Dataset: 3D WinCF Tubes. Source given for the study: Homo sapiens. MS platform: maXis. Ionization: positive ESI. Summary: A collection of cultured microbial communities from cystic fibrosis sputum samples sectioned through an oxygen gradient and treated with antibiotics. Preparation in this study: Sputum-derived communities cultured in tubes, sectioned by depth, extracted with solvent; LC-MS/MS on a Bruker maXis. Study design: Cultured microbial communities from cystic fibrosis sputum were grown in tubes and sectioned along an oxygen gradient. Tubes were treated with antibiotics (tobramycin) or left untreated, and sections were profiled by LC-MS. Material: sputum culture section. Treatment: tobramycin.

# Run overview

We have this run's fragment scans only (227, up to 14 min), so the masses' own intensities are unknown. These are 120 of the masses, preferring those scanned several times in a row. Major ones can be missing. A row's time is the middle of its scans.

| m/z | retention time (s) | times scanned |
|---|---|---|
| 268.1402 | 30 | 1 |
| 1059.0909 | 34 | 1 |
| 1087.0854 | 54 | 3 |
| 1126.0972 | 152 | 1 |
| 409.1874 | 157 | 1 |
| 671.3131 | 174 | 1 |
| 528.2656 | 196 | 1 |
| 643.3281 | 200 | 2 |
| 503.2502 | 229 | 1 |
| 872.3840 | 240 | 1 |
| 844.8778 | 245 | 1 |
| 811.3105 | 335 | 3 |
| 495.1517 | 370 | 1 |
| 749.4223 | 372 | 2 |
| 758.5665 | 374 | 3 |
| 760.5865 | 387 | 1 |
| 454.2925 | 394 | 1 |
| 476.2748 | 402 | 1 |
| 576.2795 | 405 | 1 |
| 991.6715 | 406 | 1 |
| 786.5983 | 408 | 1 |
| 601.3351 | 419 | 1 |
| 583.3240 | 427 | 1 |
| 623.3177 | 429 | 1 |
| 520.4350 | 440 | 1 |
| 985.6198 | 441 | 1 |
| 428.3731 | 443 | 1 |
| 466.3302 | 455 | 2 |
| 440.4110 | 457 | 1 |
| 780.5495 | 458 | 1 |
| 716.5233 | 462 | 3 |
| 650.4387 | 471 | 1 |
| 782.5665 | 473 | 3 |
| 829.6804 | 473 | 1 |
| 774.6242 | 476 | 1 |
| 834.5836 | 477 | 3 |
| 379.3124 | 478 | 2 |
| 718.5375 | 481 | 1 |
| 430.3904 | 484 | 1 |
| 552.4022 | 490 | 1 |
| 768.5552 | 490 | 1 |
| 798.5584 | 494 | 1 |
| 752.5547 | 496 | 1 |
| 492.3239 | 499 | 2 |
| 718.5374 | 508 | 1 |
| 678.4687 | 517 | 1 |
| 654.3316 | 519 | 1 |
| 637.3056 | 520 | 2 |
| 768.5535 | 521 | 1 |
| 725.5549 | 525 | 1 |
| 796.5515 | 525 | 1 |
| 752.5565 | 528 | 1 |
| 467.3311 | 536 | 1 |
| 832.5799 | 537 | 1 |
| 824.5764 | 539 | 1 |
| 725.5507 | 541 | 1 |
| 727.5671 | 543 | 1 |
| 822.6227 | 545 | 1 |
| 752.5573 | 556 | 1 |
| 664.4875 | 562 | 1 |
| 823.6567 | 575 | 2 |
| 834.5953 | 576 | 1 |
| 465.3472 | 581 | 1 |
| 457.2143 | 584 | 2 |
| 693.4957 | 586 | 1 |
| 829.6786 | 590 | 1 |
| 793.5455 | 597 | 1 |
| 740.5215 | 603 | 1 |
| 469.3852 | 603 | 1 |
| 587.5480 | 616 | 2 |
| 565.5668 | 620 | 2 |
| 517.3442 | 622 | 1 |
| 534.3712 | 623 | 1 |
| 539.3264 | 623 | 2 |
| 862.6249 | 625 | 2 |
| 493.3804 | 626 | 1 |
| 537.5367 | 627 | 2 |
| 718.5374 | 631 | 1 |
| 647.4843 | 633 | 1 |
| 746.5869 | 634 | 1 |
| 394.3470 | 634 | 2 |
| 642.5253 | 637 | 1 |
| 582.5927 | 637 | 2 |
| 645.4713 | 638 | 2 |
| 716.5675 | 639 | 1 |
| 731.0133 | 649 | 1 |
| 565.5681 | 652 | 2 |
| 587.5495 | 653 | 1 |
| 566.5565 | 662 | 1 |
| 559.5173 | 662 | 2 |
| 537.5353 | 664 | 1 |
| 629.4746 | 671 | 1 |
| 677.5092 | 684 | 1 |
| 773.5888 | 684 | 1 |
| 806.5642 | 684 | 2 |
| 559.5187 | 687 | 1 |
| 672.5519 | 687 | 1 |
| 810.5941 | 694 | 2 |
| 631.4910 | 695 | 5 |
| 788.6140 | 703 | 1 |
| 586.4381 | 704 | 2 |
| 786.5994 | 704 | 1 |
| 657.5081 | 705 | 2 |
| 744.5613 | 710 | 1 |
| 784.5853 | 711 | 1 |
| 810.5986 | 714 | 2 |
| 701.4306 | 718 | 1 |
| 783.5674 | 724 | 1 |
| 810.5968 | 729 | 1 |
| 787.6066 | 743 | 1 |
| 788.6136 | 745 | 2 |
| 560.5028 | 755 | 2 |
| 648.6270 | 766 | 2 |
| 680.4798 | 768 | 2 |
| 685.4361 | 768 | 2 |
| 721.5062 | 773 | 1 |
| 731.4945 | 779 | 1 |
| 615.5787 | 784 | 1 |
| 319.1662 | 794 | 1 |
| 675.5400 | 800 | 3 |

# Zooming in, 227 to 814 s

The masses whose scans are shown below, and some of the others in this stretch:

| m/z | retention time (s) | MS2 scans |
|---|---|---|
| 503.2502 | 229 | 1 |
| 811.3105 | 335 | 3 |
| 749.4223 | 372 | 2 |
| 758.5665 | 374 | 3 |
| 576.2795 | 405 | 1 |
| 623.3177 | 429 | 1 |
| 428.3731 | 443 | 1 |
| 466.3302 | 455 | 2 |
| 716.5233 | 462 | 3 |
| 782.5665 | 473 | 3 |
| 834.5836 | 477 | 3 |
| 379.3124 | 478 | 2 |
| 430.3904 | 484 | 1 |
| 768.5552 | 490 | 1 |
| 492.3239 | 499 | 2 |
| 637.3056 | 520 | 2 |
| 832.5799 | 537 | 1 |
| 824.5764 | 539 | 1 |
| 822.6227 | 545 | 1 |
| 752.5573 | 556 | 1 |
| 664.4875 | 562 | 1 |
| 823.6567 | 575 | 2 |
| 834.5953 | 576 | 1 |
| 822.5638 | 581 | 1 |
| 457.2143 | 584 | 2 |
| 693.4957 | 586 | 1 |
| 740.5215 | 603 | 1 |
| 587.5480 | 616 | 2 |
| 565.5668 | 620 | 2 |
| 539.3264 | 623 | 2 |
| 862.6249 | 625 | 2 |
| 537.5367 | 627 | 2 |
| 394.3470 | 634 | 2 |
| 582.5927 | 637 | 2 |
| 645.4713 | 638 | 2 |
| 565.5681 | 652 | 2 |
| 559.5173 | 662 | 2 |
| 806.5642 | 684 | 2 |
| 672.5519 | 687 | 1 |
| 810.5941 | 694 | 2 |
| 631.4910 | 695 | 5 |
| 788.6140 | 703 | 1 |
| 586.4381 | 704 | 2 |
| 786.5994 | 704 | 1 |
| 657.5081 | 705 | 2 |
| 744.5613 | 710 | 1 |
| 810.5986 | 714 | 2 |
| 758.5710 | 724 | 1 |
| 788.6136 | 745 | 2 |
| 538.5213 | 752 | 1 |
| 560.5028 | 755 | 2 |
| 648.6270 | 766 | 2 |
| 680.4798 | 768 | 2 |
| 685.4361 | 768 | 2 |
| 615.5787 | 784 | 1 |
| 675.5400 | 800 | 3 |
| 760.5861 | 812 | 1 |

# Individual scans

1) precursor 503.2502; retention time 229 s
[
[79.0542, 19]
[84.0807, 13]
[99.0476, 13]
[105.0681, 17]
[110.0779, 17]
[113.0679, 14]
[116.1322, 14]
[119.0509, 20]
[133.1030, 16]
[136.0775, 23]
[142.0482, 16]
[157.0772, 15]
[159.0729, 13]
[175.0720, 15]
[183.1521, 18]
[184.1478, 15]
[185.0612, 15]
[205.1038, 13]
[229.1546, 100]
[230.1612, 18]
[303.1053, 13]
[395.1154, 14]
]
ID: Small ions: 84.0807 C5H10N+, 79.0542 C6H7+.

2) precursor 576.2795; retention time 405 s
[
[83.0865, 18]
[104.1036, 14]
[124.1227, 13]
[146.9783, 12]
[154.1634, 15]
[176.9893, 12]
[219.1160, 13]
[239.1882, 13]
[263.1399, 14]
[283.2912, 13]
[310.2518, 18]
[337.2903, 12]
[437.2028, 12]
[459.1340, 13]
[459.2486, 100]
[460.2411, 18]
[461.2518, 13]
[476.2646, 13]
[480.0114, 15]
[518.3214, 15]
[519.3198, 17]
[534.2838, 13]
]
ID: Small ions: 83.0865 C6H11+. Candidate ion formulas, none certain: C30H42NO10+ 0.11.

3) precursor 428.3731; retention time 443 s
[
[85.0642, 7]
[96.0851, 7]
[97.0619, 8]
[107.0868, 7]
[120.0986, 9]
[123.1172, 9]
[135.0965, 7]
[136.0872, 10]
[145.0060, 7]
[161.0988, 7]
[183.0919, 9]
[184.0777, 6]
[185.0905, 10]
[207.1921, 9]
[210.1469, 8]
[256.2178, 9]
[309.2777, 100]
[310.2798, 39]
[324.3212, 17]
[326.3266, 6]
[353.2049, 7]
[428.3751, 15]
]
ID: Assigned ions: 309.2777 C20H37O2+, 210.1469 C12H20NO2+, 123.1172 C9H15+. Ion formula probably C25H50NO4+.

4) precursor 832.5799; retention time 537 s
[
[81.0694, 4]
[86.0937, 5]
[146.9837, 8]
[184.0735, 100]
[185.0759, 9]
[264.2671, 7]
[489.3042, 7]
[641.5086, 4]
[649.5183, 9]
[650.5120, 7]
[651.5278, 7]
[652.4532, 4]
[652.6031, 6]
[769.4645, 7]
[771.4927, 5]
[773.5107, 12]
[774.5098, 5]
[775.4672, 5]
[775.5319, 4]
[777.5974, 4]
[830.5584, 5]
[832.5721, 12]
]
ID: Fragments: 773.5107 C45H74O8P+, 146.9837 C4H4O4P+. Likely formula C48H82NO8P ([M+H]+, ion C48H83NO8P+).

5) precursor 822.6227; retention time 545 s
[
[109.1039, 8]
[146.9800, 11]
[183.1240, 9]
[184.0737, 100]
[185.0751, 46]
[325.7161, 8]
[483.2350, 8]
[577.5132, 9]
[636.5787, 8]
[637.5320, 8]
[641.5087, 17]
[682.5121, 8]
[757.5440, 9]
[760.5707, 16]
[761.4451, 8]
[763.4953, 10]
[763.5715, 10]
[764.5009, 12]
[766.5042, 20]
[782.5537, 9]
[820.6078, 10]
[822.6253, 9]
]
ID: Tentatively the lipid PC 36:0;O2 (C44H88NO10P, [M+H]+).

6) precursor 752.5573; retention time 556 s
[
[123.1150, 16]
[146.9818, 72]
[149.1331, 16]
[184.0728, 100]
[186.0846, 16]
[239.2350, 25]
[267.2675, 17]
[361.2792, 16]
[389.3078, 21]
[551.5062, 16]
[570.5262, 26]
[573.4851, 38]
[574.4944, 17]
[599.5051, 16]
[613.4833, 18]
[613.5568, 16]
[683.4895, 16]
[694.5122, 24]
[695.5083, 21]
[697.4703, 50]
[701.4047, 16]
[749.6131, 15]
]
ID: Ion formula probably C43H79NO7P+. Class: Glycerophospholipids.

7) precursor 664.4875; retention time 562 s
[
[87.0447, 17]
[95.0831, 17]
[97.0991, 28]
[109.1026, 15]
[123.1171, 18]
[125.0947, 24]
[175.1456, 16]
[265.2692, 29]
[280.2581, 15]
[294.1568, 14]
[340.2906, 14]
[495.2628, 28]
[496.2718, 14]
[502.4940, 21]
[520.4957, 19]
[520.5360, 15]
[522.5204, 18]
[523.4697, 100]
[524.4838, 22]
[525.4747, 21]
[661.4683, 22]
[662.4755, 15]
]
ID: Assigned product ions: 523.4697 C33H63O4+, 502.4940 C34H64NO+, 125.0947 C8H13O+, 123.1171 C9H15+. Lipid: PE 30:0 (C35H70NO8P, [M+H]+). Sum composition; the individual chains are not resolved.

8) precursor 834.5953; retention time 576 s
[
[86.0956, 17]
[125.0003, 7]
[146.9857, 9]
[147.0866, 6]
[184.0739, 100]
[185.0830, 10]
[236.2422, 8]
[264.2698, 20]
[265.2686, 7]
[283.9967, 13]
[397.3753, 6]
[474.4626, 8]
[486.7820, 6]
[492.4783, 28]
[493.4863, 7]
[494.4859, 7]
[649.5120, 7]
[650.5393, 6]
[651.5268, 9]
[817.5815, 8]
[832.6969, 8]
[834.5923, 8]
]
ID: Likely the lipid PC 40:6 (C48H84NO8P, [M+H]+).

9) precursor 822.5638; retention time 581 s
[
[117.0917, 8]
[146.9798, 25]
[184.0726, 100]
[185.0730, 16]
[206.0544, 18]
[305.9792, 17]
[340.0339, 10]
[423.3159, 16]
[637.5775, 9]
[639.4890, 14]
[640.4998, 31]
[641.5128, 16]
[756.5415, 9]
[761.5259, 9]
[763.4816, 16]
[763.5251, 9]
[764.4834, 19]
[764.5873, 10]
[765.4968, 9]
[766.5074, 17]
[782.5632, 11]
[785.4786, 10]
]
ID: Likely formula C46H80NO9P ([M+H]+, ion C46H81NO9P+).

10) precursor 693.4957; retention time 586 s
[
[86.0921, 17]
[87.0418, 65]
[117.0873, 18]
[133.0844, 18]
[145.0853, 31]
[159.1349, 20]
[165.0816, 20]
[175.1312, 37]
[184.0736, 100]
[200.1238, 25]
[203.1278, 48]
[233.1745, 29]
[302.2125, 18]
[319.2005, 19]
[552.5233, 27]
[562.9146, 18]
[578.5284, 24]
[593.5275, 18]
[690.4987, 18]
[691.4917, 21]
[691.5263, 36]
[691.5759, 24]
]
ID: Assigned product ions: 175.1312 C9H19O3+, 145.0853 C7H13O3+. Ion formula probably C39H70N2O6P+.

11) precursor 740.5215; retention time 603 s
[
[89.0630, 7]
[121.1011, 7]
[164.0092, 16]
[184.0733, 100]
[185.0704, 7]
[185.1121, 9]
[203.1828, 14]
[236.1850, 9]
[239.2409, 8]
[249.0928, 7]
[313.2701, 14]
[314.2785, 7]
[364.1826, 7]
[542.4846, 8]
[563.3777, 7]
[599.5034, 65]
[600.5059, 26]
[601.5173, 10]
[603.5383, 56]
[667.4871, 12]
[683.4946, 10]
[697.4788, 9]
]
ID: Composition C41H75NO8P+; not identified further. Class: Glycerophospholipids.

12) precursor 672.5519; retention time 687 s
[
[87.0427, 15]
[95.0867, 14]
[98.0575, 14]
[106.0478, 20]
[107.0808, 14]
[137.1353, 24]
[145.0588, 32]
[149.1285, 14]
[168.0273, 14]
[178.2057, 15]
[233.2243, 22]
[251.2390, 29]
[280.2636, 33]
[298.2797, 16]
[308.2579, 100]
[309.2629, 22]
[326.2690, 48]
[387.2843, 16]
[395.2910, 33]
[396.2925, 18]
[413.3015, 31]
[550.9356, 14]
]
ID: Likely formula C37H70N2O7 ([M+NH4]+, ion C37H74N3O7+).

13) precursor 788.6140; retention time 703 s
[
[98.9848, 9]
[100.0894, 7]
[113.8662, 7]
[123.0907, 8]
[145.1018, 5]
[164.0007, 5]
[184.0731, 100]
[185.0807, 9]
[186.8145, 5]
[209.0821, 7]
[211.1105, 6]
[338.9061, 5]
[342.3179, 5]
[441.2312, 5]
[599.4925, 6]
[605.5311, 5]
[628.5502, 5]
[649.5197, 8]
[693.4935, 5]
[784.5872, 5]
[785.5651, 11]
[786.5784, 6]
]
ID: Fragments are those of a phosphatidylcholine. Mass fits PC 36:1, C44H86NO8P, as [M+H]+. Only the total of carbons and double bonds is known.

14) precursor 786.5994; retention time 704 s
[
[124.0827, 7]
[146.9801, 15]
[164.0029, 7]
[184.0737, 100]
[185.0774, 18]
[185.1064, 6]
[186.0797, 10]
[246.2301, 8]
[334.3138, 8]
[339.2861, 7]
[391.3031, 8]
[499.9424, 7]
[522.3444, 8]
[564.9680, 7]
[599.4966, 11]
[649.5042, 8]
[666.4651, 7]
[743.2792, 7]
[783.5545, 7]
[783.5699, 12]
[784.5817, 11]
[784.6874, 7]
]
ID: Composition C44H85NO8P+; not identified further. Class: Glycerophospholipids.

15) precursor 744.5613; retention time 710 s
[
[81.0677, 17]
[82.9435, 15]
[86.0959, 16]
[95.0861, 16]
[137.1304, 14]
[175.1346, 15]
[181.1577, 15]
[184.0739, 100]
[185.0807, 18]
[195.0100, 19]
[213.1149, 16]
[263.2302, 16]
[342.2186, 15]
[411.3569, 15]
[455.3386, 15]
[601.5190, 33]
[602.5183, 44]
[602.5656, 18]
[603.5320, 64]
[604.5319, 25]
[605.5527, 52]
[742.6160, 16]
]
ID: Small ions: 95.0861 C7H11+, 86.0959 C5H12N+.

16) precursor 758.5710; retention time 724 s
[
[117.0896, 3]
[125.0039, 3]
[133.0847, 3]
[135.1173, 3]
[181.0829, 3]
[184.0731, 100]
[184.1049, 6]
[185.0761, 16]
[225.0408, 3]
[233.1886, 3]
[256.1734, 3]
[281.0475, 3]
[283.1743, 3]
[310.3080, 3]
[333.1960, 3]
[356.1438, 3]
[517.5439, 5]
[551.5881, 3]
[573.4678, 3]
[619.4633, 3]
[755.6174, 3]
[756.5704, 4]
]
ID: [M+H]+ of PC 34:2, C42H80NO8P (rule-based lipid annotation).

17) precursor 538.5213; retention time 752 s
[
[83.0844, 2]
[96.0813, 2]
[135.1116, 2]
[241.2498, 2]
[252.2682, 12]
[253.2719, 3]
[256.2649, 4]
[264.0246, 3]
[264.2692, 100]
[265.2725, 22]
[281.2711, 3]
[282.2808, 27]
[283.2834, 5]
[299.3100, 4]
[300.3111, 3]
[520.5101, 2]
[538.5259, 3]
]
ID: Assigned product ions: 264.2692 C18H34N+, 252.2682 C17H34N+. [M+H]+ of Cer 18:1;O2/16:0, C34H67NO3 (rule-based lipid annotation). Double-bond positions are not determined.

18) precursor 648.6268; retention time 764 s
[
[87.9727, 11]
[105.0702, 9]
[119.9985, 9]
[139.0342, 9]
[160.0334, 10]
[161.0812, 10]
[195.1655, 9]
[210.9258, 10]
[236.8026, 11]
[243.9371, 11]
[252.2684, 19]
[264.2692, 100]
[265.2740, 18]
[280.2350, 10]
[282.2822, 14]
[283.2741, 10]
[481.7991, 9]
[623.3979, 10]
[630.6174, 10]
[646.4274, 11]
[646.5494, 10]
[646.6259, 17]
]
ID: Neutral losses: H2O to 630.6174. Assigned ions: 630.6174 C42H80NO2+, 264.2692 C18H34N+, 252.2684 C17H34N+, 105.0702 C8H9+. Likely the lipid Cer 42:2;O2 (C42H81NO3, [M+H]+).

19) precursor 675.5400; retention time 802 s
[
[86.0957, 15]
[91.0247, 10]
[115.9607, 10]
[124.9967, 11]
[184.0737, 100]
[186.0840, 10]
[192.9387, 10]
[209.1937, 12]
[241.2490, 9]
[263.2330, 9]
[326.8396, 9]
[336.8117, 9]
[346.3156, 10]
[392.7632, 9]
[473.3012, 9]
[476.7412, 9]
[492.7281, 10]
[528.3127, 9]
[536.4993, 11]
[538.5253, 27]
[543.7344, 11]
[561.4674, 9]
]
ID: Assigned product ions: 536.4993 C34H66NO3+, 263.2330 C13H31N2O3+, 124.9967 C4HN2O3+, 86.0957 C5H12N+. SM 32:1;O2, C37H75N2O6P, [M+H]+; sphingomyelin by its class-specific fragments.

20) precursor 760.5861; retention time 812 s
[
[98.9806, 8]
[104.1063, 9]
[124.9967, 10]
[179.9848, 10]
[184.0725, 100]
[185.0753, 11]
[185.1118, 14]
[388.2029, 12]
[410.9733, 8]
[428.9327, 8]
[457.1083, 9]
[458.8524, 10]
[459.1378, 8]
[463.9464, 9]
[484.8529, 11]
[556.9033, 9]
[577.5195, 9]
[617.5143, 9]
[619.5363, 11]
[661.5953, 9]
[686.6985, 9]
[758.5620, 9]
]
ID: Assigned product ions: 617.5143 C39H69O5+, 577.5195 C37H69O4+, 104.1063 C5H14NO+. [M+H]+ of PC 34:1, C42H82NO8P (rule-based lipid annotation).

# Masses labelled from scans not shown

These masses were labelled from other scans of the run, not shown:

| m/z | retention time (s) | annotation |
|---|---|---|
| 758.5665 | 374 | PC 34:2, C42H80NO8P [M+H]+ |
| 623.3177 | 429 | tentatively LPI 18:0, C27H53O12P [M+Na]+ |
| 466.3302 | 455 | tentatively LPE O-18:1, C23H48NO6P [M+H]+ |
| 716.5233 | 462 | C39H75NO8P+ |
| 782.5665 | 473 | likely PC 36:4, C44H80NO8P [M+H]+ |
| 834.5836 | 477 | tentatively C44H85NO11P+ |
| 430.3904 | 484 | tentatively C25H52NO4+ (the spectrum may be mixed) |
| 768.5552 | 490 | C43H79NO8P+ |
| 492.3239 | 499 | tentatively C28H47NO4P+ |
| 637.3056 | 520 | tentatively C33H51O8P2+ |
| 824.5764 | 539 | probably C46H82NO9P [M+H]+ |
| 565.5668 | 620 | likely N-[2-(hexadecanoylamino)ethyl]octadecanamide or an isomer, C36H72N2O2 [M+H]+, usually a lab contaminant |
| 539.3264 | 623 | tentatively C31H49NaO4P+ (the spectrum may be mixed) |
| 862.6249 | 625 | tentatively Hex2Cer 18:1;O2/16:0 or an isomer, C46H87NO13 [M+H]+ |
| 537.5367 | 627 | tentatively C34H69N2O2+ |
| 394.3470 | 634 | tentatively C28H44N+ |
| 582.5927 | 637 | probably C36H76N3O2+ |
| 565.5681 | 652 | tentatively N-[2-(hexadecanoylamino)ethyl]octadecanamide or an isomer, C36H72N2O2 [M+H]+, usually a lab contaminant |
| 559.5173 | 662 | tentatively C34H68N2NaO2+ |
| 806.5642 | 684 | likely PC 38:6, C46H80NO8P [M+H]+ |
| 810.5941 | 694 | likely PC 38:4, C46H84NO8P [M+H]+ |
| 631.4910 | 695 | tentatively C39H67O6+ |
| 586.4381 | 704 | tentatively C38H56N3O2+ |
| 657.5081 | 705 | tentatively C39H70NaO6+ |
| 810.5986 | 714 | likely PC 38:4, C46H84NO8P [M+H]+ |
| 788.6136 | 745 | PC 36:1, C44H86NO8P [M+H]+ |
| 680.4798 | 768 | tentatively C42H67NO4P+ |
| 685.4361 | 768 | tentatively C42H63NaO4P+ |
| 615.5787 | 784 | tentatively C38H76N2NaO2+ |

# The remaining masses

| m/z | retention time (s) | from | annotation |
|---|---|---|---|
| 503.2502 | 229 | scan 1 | not assigned |
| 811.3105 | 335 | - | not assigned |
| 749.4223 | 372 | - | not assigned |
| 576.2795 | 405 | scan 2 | not assigned |
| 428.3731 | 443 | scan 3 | tentatively C25H50NO4+ |
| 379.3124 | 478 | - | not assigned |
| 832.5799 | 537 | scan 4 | probably C48H82NO8P [M+H]+ |
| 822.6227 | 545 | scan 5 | tentatively PC 36:0;O2, C44H88NO10P [M+H]+ |
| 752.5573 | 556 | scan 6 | tentatively C43H79NO7P+ |
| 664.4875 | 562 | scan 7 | PE 30:0, C35H70NO8P [M+H]+ |
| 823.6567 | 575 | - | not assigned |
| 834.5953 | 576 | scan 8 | likely PC 40:6, C48H84NO8P [M+H]+ |
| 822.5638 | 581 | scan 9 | probably C46H80NO9P [M+H]+ |
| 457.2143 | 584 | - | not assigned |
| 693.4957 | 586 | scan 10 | tentatively C39H70N2O6P+ |
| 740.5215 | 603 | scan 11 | C41H75NO8P+ |
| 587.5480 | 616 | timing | probably [M+Na]+ of the molecule that gives 565.5668 (likely N-[2-(hexadecanoylamino)ethyl]octadecanamide or an isomer), usually a lab contaminant |
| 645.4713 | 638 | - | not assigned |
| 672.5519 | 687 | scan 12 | probably C37H70N2O7 [M+NH4]+ |
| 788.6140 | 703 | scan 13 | PC 36:1, C44H86NO8P [M+H]+ |
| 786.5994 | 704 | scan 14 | C44H85NO8P+ |
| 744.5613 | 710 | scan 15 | not assigned |
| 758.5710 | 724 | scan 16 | PC 34:2, C42H80NO8P [M+H]+ |
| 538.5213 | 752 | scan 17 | Cer 18:1;O2/16:0, C34H67NO3 [M+H]+ |
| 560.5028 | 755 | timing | probably [M+Na]+ of the molecule that gives 538.5213 (Cer 18:1;O2/16:0) |
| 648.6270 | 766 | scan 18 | likely Cer 42:2;O2, C42H81NO3 [M+H]+ |
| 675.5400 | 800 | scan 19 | SM 32:1;O2, C37H75N2O6P [M+H]+ |
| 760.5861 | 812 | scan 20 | PC 34:1, C42H82NO8P [M+H]+ |

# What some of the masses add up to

- At 620 s, 2 masses probably come from one molecule, likely N-[2-(hexadecanoylamino)ethyl]octadecanamide or an isomer (C36H72N2O2), usually a lab contaminant: 565.5668 [M+H]+ and 587.5480 [M+Na]+.
- At 752 s, 2 masses probably come from one molecule, Cer 18:1;O2/16:0 (C34H67NO3): 538.5213 [M+H]+ and 560.5028 [M+Na]+.